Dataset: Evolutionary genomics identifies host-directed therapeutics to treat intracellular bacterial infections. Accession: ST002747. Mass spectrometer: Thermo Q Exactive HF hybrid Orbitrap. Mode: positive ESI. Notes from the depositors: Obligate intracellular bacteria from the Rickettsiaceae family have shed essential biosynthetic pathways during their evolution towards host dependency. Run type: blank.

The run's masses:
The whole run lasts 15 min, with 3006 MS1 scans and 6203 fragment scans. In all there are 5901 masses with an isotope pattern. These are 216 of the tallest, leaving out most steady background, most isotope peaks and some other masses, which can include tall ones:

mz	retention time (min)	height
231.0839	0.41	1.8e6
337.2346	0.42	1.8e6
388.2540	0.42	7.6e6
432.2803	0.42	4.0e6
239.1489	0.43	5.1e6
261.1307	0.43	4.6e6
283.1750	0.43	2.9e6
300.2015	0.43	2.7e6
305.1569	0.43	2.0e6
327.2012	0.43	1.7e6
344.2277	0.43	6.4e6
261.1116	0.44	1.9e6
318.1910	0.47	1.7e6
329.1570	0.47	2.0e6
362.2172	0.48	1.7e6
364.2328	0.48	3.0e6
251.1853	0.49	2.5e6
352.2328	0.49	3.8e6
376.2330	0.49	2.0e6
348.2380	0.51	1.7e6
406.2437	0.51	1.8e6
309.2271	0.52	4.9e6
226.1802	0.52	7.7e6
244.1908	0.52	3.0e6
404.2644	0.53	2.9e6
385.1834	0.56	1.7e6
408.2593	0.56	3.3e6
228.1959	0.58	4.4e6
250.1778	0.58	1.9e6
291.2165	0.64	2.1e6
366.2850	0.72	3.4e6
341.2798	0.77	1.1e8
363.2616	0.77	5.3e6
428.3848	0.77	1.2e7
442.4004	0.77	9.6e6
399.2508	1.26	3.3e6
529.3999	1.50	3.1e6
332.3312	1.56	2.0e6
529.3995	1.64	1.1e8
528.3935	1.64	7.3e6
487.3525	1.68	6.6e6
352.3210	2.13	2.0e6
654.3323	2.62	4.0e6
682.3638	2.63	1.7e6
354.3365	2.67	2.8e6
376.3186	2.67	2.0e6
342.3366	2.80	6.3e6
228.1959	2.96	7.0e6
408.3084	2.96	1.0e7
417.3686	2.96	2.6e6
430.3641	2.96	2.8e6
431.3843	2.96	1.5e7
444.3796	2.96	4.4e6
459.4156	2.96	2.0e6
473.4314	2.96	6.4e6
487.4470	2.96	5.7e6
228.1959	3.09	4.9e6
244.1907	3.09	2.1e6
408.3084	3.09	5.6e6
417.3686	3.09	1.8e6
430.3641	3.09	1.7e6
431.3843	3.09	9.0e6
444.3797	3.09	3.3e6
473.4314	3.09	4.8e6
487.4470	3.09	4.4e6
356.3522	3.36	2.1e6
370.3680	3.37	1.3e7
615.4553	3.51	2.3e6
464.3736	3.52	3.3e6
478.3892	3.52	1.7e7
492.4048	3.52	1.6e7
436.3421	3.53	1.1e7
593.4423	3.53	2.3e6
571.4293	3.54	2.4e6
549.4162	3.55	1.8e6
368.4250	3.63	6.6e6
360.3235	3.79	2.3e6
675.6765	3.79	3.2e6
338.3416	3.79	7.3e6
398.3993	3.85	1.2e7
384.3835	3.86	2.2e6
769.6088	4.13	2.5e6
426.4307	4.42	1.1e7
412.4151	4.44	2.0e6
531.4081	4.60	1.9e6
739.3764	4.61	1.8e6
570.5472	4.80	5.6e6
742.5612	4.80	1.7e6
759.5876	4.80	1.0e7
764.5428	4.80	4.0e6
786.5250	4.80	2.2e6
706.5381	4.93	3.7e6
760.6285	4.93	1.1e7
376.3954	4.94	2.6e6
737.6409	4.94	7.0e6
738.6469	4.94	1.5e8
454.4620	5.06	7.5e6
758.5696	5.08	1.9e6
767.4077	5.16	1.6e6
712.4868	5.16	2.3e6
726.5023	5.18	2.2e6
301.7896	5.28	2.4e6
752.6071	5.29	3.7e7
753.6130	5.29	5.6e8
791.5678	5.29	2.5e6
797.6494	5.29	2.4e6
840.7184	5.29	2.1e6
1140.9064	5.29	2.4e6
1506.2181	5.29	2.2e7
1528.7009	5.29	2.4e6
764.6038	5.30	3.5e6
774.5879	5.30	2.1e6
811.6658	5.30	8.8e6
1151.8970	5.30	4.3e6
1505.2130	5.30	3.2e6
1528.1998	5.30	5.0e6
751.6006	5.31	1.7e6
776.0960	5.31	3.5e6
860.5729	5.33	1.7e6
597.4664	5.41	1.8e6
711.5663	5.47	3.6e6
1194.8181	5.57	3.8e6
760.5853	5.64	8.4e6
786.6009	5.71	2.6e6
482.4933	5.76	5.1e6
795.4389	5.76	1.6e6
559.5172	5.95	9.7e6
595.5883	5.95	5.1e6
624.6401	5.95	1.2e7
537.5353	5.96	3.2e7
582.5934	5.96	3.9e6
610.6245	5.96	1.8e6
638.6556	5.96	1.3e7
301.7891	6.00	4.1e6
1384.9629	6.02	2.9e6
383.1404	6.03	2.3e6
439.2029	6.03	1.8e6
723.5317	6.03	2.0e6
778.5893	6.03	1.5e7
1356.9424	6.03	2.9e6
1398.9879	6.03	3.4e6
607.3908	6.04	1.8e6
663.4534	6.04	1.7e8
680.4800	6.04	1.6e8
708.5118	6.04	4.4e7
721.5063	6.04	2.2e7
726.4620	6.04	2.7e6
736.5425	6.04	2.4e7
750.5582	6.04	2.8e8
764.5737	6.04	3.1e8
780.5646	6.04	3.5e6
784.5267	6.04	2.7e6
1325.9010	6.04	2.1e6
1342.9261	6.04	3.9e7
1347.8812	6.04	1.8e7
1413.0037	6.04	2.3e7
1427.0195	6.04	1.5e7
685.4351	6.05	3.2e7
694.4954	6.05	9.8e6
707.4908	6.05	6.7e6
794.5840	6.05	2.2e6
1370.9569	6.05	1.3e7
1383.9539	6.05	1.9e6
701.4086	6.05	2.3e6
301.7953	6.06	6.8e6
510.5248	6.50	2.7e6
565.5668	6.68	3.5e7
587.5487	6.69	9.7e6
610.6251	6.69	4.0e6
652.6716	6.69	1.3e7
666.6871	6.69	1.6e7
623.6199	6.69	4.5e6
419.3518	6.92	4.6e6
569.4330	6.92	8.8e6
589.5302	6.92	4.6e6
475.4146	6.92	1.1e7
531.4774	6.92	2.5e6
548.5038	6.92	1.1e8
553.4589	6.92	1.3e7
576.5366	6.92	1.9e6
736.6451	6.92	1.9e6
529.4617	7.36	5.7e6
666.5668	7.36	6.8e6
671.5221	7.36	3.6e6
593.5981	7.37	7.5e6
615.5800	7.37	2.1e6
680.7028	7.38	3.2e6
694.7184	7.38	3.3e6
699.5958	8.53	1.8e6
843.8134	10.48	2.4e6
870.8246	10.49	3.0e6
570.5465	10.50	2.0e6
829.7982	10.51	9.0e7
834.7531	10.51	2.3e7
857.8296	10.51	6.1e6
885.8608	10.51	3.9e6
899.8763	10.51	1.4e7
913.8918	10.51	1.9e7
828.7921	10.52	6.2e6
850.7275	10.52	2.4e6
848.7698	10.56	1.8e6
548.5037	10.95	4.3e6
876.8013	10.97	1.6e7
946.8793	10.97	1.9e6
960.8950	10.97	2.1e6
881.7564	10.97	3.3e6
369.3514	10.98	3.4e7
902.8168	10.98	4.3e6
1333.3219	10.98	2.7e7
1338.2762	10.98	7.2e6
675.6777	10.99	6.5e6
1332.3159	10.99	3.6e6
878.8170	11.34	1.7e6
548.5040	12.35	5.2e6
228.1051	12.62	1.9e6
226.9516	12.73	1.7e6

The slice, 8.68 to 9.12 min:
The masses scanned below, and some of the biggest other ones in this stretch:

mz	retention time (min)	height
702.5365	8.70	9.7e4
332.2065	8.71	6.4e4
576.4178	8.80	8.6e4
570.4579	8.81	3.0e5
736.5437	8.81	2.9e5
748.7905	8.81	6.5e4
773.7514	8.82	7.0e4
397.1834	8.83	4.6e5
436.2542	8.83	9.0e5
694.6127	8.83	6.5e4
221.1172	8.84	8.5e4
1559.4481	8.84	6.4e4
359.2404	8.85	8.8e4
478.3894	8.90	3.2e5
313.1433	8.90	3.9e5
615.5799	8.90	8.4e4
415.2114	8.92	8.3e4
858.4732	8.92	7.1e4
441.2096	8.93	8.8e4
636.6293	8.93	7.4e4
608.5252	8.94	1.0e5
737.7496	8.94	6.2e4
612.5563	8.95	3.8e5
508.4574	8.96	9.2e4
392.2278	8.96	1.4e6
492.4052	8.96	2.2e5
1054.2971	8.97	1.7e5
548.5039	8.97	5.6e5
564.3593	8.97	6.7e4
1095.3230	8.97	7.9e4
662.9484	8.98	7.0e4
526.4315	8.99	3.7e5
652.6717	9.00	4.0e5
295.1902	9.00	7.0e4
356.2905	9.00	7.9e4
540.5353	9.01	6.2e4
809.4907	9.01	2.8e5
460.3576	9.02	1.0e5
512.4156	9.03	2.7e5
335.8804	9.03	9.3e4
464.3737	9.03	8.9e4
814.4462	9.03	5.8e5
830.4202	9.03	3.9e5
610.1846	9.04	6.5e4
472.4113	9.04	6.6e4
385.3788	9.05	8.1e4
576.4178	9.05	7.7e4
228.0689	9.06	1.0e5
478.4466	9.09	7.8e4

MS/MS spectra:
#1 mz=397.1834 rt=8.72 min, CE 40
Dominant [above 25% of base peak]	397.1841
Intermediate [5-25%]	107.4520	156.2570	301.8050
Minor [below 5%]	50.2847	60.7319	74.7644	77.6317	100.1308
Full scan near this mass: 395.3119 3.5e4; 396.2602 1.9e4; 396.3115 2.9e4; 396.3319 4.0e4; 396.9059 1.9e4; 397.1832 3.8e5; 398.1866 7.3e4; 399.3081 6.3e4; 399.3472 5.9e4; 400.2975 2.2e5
The ion is C18H30NaO8+. Another ion of the same compound would help confirm this.

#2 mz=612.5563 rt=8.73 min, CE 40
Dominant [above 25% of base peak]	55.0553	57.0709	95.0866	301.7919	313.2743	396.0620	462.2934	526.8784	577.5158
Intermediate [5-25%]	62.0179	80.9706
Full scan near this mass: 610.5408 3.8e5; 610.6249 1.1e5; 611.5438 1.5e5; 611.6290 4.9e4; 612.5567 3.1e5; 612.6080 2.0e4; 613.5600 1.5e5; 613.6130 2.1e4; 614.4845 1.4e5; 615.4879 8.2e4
The ion is C37H74NO5+. Much of the strong signal is not assigned to this ion.

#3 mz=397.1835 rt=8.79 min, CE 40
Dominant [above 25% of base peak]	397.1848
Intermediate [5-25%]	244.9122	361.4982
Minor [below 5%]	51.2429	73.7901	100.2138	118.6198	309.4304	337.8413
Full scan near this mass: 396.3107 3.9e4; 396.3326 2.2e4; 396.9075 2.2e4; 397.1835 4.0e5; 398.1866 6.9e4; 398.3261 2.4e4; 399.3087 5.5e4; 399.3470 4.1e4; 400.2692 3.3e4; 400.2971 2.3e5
The ion is C18H30NaO8+. Another ion of the same compound would help confirm this.

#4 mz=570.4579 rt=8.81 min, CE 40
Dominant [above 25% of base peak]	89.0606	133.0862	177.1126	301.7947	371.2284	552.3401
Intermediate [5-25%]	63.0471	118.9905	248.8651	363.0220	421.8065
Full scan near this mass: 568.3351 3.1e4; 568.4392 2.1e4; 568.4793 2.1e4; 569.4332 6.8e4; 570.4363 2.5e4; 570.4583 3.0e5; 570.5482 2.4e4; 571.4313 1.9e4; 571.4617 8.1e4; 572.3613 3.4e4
Best ion formula, uncertain: C29H64NO9+. This scan alone may not settle the call.

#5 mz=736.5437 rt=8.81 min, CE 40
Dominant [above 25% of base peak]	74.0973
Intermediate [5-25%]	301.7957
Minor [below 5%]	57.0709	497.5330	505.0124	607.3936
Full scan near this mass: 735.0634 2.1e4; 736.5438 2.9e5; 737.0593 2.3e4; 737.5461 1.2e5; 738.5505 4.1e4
Best ion formula, uncertain: C51H71NNaO+. This scan alone may not settle the call. Confidence 0.82.
Annotated peaks:
- 74.0973 C4H12N+
- 57.0709 C4H9+

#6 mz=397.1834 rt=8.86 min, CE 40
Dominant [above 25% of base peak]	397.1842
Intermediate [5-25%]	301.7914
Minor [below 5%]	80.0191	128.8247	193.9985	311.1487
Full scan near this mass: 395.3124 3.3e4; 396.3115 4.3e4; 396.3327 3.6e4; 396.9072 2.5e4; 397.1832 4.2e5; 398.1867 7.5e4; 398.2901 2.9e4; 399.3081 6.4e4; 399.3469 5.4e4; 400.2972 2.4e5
The ion is C18H30NaO8+. Another ion of the same compound would help confirm this.

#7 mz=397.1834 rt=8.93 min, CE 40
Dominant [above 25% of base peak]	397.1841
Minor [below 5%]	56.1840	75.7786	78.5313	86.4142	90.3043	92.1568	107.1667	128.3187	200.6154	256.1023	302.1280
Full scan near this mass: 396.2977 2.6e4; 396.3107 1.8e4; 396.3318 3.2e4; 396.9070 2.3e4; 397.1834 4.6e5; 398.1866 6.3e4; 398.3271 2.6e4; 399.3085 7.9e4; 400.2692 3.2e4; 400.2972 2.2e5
The ion is C18H30NaO8+. Another ion of the same compound would help confirm this.

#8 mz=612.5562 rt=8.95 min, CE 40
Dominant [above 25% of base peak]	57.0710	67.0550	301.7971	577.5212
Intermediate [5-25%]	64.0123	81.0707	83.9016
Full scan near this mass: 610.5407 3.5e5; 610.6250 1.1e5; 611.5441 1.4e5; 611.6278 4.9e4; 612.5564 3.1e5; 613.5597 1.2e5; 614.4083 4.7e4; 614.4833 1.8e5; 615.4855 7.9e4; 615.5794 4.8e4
The ion is C37H74NO5+. This scan alone may not settle the call. Much of the strong signal is not assigned to this ion.

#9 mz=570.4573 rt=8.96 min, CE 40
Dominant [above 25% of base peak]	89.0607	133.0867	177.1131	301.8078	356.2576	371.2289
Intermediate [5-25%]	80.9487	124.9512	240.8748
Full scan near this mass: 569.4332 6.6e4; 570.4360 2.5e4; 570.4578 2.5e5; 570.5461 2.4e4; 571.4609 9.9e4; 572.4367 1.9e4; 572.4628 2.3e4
C29H64NO9+; most likely C29H60O9 as [M+NH4]+. No structure assigned. Confidence 0.83.
Annotated peaks:
- 371.2289 C16H35O9+
- 177.1131 C8H17O4+
- 133.0867 C6H13O3+
- 89.0607 C4H9O2+

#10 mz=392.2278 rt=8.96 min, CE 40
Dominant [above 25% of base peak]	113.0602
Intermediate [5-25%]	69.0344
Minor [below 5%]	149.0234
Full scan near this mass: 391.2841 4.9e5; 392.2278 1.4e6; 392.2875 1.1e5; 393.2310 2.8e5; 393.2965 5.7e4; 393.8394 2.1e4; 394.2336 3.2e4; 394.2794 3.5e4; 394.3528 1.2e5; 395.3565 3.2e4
Tentatively C=C(C)C(=O)OCCOCCOCCOCCOCCOC(=O)C(=C)C or a related isomer (C18H30O8, [M+NH4]+). Confidence 0.52. Likely class: Carboxylic acids and derivatives.
Annotated peaks:
- 113.0602 C6H9O2+
- 69.0344 C4H5O+
Ranked candidates for C18H30O8 [M+NH4]+:
- 0.32 C=C(C)C(=O)OCCOCCOCCOCCOCCOC(=O)C(=C)C
- 0.68 other

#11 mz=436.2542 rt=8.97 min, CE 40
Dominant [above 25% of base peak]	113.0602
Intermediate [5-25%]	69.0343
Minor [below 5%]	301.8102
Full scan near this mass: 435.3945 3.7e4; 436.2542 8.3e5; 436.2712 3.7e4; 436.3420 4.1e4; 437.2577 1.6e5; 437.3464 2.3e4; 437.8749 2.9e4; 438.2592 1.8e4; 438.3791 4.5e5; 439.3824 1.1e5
Tentatively C=C(C)C(=O)OCCOCCOCCOCCOCCOCCOC(=O)C(=C)C (C20H34O9, [M+NH4]+). Confidence 0.68. Likely class: Carboxylic acids and derivatives.
Annotated peaks:
- 113.0602 C6H9O2+
- 69.0343 C4H5O+
Ranked candidates for C20H34O9 [M+NH4]+:
- 0.68 C=C(C)C(=O)OCCOCCOCCOCCOCCOCCOC(=O)C(=C)C
- 0.32 other

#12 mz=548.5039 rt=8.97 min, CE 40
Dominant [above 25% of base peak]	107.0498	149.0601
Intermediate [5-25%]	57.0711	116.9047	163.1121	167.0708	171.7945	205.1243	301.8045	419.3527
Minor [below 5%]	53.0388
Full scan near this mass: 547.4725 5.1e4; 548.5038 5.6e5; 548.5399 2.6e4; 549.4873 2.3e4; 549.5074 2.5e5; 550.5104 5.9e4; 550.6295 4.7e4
Likely Irganox 1076, CCCCCCCCCCCCCCCCCCOC(=O)CCc1cc(C(C)(C)C)c(O)c(C(C)(C)C)c1 or a close isomer (C35H62O3, [M+NH4]+). Confidence 0.80. Likely class: Fatty Acyls.
Annotated peaks:
- 205.1243 C13H17O2+
- 167.0708 C9H11O3+
- 163.1121 C11H15O+
- 149.0601 C9H9O2+
- 107.0498 C7H7O+
- 57.0711 C4H9+
- 53.0388 C4H5+

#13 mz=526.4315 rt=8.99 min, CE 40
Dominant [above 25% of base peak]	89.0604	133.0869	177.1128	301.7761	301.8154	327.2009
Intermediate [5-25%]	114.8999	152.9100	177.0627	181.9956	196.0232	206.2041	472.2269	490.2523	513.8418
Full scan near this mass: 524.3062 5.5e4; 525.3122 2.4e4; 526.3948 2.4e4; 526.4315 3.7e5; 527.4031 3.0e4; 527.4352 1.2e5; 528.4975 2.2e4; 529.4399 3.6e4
The ion is C27H60NO8+. This scan alone may not settle the call.

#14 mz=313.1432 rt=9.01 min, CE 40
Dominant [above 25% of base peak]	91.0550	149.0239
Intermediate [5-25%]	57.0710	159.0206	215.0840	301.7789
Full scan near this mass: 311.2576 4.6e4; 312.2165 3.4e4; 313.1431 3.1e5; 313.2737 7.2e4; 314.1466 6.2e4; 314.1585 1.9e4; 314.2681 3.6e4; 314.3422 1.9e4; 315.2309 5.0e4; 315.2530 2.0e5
Likely Benzyl butyl phthalate, CCCCOC(=O)c1ccccc1C(=O)OCc1ccccc1 or a close isomer (C19H20O4, [M+H]+). Confidence 0.81. Likely class: Benzene and substituted derivatives.
Annotated peaks:
- 149.0239 C8H5O3+
- 91.0550 C7H7+
- 57.0710 C4H9+

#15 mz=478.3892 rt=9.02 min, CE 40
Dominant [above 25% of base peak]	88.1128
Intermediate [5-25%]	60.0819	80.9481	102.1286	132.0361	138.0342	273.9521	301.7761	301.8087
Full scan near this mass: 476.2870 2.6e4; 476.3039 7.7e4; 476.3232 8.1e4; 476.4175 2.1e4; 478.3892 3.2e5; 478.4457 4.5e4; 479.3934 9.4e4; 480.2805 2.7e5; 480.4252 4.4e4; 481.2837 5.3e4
Best ion formula, uncertain: C29H52NO4+. Confidence 0.84.
Annotated peaks:
- 102.1286 C6H16N+
- 88.1128 C5H14N+
- 60.0819 C3H10N+

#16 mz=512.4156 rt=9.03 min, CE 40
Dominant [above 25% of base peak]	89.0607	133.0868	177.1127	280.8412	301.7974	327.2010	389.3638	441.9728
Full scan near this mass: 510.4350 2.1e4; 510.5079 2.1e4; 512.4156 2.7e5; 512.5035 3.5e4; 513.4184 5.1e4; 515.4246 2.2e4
C26H58NO8+; most likely C26H54O8 as [M+NH4]+. No structure assigned.

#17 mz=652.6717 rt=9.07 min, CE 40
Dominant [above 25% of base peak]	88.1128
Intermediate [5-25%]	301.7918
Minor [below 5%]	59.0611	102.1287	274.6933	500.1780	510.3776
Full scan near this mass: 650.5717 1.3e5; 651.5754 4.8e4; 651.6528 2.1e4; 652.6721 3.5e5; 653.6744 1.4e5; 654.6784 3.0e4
Fragments with one fitting formula: 88.1128 C5H14N+. Ranked ion formulas (unconfirmed): C41H86N3O2+, score 0.45. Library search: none.

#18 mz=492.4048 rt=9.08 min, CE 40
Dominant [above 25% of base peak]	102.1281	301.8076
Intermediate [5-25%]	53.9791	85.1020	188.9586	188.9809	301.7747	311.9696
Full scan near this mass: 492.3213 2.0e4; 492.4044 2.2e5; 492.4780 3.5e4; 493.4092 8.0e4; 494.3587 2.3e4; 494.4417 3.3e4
Best ion formula, uncertain: C30H54NO4+. This scan alone may not settle the call. Confidence 0.87.
Annotated peaks:
- 102.1281 C6H16N+
- 85.1020 C6H13+

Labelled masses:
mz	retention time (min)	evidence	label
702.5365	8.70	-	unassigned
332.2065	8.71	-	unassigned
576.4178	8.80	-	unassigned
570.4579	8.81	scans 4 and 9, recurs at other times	probably C29H60O9 [M+NH4]+ (perhaps background, or a peak's tail)
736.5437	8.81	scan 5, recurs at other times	tentatively C51H71NNaO+ (perhaps background, or a peak's tail)
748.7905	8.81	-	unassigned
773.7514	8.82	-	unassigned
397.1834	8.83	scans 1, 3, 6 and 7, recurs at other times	probably C18H30NaO8+ (perhaps background, or a peak's tail)
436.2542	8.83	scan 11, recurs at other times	tentatively C=C(C)C(=O)OCCOCCOCCOCCOCCOCCOC(=O)C(=C)C, C20H34O9 [M+NH4]+, usually a lab contaminant (perhaps background, or a peak's tail)
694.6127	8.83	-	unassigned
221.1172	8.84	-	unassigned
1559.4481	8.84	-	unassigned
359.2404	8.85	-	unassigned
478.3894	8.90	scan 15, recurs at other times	tentatively C29H52NO4+ (perhaps background, or a peak's tail)
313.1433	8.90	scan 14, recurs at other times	likely Benzyl butyl phthalate or an isomer, C19H20O4 [M+H]+, usually a lab contaminant (perhaps background, or a peak's tail)
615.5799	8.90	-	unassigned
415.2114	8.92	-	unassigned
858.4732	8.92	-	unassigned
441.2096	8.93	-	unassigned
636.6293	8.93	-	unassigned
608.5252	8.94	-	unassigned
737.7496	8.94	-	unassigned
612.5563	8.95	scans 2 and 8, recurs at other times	probably C37H74NO5+ (the spectrum may be mixed) (perhaps background, or a peak's tail)
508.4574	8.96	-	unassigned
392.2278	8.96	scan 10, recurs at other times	tentatively C=C(C)C(=O)OCCOCCOCCOCCOCCOC(=O)C(=C)C or an isomer, C18H30O8 [M+NH4]+, usually a lab contaminant (perhaps background, or a peak's tail)
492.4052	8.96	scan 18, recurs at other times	tentatively C30H54NO4+ (perhaps background, or a peak's tail)
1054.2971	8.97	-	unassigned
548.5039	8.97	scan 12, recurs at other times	likely Irganox 1076 or an isomer, C35H62O3 [M+NH4]+, usually a lab contaminant (perhaps background, or a peak's tail)
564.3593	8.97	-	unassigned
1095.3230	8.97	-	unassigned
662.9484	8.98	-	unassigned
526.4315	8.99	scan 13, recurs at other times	probably C27H60NO8+ (perhaps background, or a peak's tail)
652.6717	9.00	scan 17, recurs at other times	unassigned (perhaps background, or a peak's tail)
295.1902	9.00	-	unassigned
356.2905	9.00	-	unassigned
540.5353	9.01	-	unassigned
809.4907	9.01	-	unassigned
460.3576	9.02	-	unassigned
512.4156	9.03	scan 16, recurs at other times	probably C26H54O8 [M+NH4]+ (perhaps background, or a peak's tail)
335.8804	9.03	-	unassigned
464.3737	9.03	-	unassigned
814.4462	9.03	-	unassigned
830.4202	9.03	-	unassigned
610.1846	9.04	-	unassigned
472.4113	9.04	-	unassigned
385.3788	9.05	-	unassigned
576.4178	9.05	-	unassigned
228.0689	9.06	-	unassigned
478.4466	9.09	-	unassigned